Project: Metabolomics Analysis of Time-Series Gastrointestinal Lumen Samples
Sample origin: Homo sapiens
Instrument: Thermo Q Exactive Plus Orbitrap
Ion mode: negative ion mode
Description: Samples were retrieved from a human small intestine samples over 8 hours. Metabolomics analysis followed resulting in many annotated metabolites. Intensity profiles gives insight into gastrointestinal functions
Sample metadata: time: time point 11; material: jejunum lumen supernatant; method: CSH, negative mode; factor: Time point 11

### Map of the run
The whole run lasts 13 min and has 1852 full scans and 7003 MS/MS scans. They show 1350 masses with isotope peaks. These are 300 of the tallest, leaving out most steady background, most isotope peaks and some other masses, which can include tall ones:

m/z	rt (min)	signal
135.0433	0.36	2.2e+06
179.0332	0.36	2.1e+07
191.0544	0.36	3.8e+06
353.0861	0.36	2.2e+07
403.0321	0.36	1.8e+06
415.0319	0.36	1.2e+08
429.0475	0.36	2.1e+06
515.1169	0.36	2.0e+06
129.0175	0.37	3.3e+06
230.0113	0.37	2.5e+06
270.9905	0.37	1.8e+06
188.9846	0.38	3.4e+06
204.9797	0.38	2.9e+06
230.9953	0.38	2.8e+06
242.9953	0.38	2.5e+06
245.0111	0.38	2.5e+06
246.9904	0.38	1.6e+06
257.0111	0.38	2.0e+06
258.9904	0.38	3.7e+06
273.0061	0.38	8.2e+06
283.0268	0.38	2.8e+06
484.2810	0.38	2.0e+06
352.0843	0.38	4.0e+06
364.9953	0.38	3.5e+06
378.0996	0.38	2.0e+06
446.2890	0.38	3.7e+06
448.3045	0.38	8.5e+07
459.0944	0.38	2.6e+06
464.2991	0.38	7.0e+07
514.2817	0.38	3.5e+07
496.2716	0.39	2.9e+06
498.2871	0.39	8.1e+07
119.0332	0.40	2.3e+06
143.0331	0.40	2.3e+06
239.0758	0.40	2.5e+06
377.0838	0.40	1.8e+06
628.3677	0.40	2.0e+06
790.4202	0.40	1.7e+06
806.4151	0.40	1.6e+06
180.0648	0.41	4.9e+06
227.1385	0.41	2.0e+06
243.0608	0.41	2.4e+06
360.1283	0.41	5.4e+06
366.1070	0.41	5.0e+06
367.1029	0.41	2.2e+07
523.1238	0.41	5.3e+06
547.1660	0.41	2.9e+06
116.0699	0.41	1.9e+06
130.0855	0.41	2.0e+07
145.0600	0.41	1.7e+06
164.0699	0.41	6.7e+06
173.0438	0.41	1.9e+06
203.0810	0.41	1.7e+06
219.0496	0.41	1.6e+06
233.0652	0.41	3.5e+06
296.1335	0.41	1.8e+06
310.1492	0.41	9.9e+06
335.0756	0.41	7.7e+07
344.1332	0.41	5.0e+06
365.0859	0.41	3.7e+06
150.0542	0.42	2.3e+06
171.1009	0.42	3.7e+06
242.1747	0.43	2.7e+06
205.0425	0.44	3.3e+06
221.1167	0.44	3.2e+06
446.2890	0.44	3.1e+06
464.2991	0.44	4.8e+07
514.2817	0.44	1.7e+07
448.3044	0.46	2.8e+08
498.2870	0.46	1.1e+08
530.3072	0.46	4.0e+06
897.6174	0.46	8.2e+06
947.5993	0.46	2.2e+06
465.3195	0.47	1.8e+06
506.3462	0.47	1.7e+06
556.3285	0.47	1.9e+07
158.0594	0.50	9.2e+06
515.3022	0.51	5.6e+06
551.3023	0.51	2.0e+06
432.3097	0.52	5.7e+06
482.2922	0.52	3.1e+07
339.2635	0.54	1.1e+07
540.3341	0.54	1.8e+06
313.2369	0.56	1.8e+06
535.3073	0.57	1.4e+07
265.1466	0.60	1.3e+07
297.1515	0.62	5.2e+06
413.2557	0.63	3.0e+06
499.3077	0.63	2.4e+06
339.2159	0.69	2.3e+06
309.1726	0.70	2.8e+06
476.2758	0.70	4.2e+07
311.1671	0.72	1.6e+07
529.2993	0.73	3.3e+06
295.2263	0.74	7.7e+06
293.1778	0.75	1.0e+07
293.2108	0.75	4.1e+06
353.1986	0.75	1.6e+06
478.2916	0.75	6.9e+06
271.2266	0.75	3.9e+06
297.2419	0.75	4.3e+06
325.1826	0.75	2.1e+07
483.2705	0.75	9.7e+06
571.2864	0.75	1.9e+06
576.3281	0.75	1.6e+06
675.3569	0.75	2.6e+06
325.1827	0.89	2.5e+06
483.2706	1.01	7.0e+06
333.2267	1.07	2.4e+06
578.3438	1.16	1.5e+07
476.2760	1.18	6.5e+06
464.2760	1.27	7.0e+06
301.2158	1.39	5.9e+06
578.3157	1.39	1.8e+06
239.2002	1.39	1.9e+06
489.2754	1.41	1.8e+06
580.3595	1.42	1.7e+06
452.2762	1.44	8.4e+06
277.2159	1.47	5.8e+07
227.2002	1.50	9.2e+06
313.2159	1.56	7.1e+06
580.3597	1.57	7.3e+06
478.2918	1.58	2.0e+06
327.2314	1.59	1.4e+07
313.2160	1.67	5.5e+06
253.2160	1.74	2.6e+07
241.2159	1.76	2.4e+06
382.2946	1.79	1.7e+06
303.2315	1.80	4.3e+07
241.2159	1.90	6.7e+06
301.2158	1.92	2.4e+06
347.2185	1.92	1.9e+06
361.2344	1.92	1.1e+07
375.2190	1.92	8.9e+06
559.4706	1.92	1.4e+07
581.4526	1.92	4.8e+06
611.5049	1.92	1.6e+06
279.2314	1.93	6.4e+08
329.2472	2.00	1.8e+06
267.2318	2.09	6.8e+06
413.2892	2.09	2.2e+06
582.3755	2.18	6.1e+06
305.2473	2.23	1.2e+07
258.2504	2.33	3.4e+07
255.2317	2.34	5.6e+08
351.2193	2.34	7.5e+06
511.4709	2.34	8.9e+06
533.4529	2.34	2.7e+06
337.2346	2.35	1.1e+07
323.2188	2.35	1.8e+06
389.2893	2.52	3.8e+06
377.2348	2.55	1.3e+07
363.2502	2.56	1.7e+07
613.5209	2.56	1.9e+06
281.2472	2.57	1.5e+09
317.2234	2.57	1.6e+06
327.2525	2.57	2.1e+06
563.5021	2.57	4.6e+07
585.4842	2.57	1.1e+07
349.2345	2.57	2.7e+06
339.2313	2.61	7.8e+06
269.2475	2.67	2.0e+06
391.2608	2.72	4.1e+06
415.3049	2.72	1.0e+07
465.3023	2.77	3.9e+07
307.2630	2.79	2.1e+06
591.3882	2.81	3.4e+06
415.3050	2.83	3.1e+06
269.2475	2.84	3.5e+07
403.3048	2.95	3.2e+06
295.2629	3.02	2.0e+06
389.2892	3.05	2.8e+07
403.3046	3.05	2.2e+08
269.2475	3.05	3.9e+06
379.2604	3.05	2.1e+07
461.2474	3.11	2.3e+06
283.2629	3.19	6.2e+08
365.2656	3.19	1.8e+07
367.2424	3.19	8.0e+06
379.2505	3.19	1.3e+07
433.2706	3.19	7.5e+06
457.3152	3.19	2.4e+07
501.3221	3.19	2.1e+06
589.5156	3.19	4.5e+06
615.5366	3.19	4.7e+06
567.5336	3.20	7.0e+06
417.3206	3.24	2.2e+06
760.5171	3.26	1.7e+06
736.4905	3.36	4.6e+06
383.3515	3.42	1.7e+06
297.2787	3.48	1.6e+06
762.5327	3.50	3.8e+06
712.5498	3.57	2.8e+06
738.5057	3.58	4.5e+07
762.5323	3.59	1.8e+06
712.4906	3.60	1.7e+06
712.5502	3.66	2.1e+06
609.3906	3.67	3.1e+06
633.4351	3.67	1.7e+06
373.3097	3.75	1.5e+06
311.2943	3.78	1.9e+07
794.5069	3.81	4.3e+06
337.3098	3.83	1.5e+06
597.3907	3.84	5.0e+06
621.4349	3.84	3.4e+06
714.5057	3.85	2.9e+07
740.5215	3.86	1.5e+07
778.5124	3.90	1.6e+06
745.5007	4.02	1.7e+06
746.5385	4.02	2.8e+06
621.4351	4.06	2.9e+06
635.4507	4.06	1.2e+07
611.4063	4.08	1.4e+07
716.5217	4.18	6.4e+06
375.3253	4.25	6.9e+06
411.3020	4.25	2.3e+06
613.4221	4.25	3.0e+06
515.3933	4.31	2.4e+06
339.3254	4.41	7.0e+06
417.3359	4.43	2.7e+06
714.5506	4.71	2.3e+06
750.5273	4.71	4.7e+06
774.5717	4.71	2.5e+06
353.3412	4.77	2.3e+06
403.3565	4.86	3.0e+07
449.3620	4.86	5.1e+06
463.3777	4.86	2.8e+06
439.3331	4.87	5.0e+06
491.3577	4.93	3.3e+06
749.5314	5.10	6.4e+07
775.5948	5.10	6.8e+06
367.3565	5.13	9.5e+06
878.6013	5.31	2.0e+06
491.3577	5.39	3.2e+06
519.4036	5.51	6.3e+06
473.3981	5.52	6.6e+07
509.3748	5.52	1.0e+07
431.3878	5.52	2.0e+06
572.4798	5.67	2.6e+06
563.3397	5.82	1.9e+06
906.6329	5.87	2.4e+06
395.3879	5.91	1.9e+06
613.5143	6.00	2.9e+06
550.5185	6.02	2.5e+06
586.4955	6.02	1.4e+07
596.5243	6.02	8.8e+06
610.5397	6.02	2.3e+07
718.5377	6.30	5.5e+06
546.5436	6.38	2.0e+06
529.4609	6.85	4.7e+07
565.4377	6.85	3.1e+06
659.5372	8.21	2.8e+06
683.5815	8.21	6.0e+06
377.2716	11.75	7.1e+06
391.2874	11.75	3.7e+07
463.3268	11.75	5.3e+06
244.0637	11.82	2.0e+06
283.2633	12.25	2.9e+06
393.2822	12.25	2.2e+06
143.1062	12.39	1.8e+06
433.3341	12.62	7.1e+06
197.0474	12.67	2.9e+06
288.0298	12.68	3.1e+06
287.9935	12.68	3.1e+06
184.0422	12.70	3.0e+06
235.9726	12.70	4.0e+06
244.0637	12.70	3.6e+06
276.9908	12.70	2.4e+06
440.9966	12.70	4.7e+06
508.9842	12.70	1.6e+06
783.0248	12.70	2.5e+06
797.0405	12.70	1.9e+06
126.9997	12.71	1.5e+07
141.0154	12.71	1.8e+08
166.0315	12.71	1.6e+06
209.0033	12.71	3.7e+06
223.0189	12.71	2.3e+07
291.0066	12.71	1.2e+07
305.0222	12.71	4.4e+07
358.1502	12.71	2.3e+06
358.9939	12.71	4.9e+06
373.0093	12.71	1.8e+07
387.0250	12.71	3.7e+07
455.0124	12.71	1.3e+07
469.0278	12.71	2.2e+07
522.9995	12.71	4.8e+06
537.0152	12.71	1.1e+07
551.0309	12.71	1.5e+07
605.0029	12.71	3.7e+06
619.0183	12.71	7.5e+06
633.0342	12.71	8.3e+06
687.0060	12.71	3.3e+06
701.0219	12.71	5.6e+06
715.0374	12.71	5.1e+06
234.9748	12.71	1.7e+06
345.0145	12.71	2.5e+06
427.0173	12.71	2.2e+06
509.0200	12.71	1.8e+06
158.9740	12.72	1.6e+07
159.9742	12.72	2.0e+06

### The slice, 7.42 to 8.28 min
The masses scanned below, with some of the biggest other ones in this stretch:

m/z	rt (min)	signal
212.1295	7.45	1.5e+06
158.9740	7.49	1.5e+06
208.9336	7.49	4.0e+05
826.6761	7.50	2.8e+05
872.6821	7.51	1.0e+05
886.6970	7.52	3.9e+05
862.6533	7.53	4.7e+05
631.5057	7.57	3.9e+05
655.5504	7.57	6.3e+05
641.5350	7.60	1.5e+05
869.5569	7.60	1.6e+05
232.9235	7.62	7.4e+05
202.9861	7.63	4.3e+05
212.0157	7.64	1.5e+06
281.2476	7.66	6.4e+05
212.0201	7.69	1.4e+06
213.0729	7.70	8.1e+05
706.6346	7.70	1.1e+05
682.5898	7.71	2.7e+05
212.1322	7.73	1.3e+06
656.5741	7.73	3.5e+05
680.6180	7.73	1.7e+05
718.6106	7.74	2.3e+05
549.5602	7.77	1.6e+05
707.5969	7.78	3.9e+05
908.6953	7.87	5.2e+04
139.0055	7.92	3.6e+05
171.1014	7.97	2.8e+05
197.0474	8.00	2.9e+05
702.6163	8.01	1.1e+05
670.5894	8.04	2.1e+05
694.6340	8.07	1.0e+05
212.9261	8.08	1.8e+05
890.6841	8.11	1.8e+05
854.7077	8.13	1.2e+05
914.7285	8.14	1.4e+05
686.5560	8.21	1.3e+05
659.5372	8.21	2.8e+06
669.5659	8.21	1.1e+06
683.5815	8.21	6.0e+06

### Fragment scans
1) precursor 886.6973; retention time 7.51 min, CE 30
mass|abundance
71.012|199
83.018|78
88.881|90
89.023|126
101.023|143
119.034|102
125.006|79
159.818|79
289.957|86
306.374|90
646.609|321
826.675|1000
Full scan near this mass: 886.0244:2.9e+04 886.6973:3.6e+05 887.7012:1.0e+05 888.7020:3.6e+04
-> [M+CH3COO]- of HexCer 42:1;O3, C48H93NO9. Confidence 0.94.
Peaks: 826.675 C48H92NO9-; 646.609 C42H80NO3-; 119.034 C4H7O4-; 101.023 C4H5O3-; 89.023 C3H5O3-; 71.012 C3H3O2-

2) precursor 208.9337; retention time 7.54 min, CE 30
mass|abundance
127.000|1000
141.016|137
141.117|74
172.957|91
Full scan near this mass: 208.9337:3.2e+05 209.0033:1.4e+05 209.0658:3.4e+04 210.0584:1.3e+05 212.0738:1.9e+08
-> Reads as magnesium adduct ion (MgC3H2O7Cl-). Confidence 0.50.

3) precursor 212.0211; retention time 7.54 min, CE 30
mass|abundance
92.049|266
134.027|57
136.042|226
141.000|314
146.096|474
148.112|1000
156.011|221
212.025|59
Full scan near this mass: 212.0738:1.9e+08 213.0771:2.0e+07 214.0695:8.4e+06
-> Unknown. The spectrum may be mixed.

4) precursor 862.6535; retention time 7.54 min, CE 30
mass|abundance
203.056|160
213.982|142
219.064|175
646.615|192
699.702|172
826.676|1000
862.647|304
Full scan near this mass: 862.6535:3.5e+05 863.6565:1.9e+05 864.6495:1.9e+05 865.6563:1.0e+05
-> Comes out with scan 1, and together they fit one molecule, C48H93NO9, as [M+CH3COO]- there and [M+Cl]- here. The ion is then C48H93ClNO9-.

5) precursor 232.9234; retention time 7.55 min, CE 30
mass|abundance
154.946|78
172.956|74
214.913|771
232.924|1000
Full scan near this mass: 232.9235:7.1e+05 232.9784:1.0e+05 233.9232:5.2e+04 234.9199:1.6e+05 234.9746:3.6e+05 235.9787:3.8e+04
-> Reads as inorganic or metal-containing ion. Confidence 0.80.

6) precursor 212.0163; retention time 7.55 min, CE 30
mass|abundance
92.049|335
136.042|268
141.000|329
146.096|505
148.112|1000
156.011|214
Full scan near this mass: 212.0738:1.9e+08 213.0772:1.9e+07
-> No annotation. The spectrum may be mixed.

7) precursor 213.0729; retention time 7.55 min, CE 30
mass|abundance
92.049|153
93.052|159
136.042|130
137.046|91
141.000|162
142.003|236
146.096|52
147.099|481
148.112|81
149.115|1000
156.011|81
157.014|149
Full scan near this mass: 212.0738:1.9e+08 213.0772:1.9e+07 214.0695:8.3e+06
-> No annotation. The spectrum may be mixed.

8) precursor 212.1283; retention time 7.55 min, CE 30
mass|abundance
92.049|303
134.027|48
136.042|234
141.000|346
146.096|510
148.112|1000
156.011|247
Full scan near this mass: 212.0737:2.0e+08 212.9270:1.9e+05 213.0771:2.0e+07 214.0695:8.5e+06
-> Neutral losses: CH2O2 + H2O to 148.112. The spectrum may be mixed.

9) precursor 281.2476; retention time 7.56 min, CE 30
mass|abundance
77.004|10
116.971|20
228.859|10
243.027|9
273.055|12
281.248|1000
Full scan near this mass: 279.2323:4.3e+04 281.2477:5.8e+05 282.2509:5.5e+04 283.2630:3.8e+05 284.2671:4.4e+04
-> The ion is C18H33O2-.

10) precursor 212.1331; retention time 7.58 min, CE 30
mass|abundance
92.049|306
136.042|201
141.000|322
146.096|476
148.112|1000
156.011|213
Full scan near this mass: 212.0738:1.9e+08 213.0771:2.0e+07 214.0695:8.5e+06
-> Unassigned. The spectrum may be mixed.

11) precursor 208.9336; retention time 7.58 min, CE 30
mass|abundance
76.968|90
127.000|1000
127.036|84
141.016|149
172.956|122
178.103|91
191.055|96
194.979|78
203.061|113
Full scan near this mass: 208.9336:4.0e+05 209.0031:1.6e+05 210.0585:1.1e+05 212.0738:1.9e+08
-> Reads as magnesium adduct ion (MgC3H2O7Cl-). Confidence 0.50.

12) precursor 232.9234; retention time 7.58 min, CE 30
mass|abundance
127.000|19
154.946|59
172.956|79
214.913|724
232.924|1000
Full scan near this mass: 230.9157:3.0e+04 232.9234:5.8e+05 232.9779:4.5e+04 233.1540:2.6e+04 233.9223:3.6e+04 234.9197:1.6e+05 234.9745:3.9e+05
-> Reads as inorganic or metal-containing ion. Confidence 0.80.

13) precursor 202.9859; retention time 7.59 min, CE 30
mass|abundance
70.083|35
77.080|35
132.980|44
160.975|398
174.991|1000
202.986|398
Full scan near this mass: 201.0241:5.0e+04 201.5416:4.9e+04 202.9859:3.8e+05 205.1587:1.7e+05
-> Tentative formulas, best first: C6H4ClN2O4-, score 0.25. Neutral losses: CO to 174.991, C2H2O to 160.975.

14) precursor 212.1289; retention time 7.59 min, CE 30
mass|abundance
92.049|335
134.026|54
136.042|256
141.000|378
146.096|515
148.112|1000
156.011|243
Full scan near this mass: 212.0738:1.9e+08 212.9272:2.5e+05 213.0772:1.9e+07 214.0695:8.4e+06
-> Neutral losses: CH2O2 + H2O to 148.112. The spectrum may be mixed.

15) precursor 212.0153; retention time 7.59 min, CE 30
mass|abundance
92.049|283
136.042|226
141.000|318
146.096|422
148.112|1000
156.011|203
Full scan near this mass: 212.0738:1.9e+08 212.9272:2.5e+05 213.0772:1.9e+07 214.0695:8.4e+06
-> Not annotated. The spectrum may be mixed.

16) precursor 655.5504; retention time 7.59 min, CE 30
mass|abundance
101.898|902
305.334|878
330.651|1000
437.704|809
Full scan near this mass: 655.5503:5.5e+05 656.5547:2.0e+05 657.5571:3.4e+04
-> Reads as inorganic or metal-containing ion. Confidence 0.65.

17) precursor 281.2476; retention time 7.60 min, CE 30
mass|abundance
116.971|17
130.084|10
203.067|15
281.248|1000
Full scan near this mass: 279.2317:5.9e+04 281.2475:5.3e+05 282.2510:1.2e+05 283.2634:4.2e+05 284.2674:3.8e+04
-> The ion is C18H33O2-.

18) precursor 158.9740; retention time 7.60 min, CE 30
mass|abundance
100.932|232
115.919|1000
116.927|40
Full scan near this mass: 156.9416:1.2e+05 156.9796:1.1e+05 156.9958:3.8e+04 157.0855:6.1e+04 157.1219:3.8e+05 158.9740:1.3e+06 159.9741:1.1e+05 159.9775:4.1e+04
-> Reads as inorganic or metal-containing ion. Confidence 0.80.

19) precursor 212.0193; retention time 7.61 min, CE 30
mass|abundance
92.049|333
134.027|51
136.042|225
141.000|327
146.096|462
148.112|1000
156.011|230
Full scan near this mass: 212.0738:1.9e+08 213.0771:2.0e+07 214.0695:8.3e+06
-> Unassigned. The spectrum may be mixed.

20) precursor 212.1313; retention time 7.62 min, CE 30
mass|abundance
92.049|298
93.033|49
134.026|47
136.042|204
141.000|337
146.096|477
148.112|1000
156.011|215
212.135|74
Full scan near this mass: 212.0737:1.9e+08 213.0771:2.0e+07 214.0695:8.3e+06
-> No confident match or formula. The spectrum may be mixed.

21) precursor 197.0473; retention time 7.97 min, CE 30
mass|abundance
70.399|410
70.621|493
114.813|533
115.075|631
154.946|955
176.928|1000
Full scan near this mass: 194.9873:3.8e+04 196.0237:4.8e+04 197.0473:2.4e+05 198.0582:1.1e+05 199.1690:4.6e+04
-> Reads as inorganic or metal-containing ion. This scan alone may not settle the call. Confidence 0.78.

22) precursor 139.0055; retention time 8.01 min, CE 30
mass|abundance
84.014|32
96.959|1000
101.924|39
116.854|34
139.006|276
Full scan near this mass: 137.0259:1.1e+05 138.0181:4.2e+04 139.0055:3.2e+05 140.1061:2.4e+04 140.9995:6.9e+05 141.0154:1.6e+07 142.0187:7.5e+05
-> Reads as inorganic or metal-containing ion. Confidence 0.65.

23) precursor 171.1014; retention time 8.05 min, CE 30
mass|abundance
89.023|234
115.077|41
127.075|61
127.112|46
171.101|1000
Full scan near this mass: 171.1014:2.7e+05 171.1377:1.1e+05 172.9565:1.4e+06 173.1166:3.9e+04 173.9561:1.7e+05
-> Tentative composition C9H15O3-. This scan alone may not settle the call. Confidence 0.84.
Peaks: 171.101 precursor; 127.112 C8H15O-; 127.075 C7H11O2-; 89.023 C3H5O3-

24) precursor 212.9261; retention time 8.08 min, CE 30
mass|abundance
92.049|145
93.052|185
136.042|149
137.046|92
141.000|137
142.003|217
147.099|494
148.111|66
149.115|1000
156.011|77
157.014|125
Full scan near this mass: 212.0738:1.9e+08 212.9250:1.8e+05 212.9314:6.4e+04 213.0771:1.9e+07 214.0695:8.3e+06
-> Unassigned. The spectrum may be mixed.

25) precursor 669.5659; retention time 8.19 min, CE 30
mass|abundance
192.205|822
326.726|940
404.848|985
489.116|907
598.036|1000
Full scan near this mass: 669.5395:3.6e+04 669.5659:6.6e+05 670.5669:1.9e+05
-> Tentative composition C40H77O7-. Some main peaks are unassigned, so the spectrum may be mixed.

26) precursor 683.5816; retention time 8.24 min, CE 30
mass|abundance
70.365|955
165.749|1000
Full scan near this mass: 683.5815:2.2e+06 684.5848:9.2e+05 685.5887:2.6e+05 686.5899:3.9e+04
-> Comes out with scan 25, and together they fit one molecule, C39H76O5, as [M+HCOO]- there and [M+CH3COO]- here. The ion is then C41H79O7-.

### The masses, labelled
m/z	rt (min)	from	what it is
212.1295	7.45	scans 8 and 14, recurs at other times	unknown (perhaps background, or a peak's tail)
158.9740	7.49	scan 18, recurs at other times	probably an inorganic or metal-containing ion (perhaps background, or a peak's tail)
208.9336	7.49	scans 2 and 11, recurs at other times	probably a magnesium adduct ion (perhaps background, or a peak's tail)
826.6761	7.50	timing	probably [M-H]- of the molecule that gives 886.6970 (HexCer 42:1;O3)
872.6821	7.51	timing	probably [M+HCOO]- of the molecule that gives 886.6970 (HexCer 42:1;O3)
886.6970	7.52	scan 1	HexCer 42:1;O3, C48H93NO9 [M+CH3COO]-
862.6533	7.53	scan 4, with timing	probably [M+Cl]- of the molecule that gives 886.6970 (HexCer 42:1;O3)
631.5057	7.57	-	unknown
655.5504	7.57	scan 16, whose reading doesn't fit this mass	unknown
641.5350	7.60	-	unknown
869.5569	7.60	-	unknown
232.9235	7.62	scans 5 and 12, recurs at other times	probably an inorganic or metal-containing ion (perhaps background, or a peak's tail)
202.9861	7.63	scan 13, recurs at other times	unknown (perhaps background, or a peak's tail)
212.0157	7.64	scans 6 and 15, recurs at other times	unknown (perhaps background, or a peak's tail)
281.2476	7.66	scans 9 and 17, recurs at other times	probably C18H33O2- (perhaps background, or a peak's tail)
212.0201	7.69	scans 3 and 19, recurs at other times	unknown (perhaps background, or a peak's tail)
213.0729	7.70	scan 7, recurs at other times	unknown (perhaps background, or a peak's tail)
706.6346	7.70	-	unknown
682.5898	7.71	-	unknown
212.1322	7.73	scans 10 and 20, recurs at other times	unknown (perhaps background, or a peak's tail)
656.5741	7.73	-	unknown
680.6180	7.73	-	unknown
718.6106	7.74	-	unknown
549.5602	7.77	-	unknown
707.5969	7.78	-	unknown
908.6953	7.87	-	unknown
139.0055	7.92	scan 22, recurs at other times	probably an inorganic or metal-containing ion (perhaps background, or a peak's tail)
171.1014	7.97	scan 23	tentatively C9H15O3-
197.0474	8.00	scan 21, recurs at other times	probably an inorganic or metal-containing ion (perhaps background, or a peak's tail)
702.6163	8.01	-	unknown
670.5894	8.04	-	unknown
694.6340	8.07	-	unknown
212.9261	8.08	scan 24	unknown
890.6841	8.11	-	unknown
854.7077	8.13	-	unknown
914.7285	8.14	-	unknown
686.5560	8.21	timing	probably [M+NO3]- of the molecule that gives 683.5815 (tentatively C39H76O5)
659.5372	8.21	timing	probably [M+Cl]- of the molecule that gives 683.5815 (tentatively C39H76O5)
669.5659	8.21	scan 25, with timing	probably [M+HCOO]- of the molecule that gives 683.5815 (tentatively C39H76O5)
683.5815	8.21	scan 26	tentatively C41H79O7- (the spectrum may be mixed), which with 669.5659, 659.5372 and 686.5560 fits [M+CH3COO]- of C39H76O5

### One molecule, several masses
- At 7.52 min, 4 masses probably come from one molecule, HexCer 42:1;O3 (C48H93NO9): 886.6970 [M+CH3COO]-, 826.6761 [M-H]-, 872.6821 [M+HCOO]- and 862.6533 [M+Cl]-.
- At 8.21 min, 4 masses probably come from one molecule, C39H76O5: 683.5815 [M+CH3COO]-, 669.5659 [M+HCOO]-, 659.5372 [M+Cl]- and 686.5560 [M+NO3]-.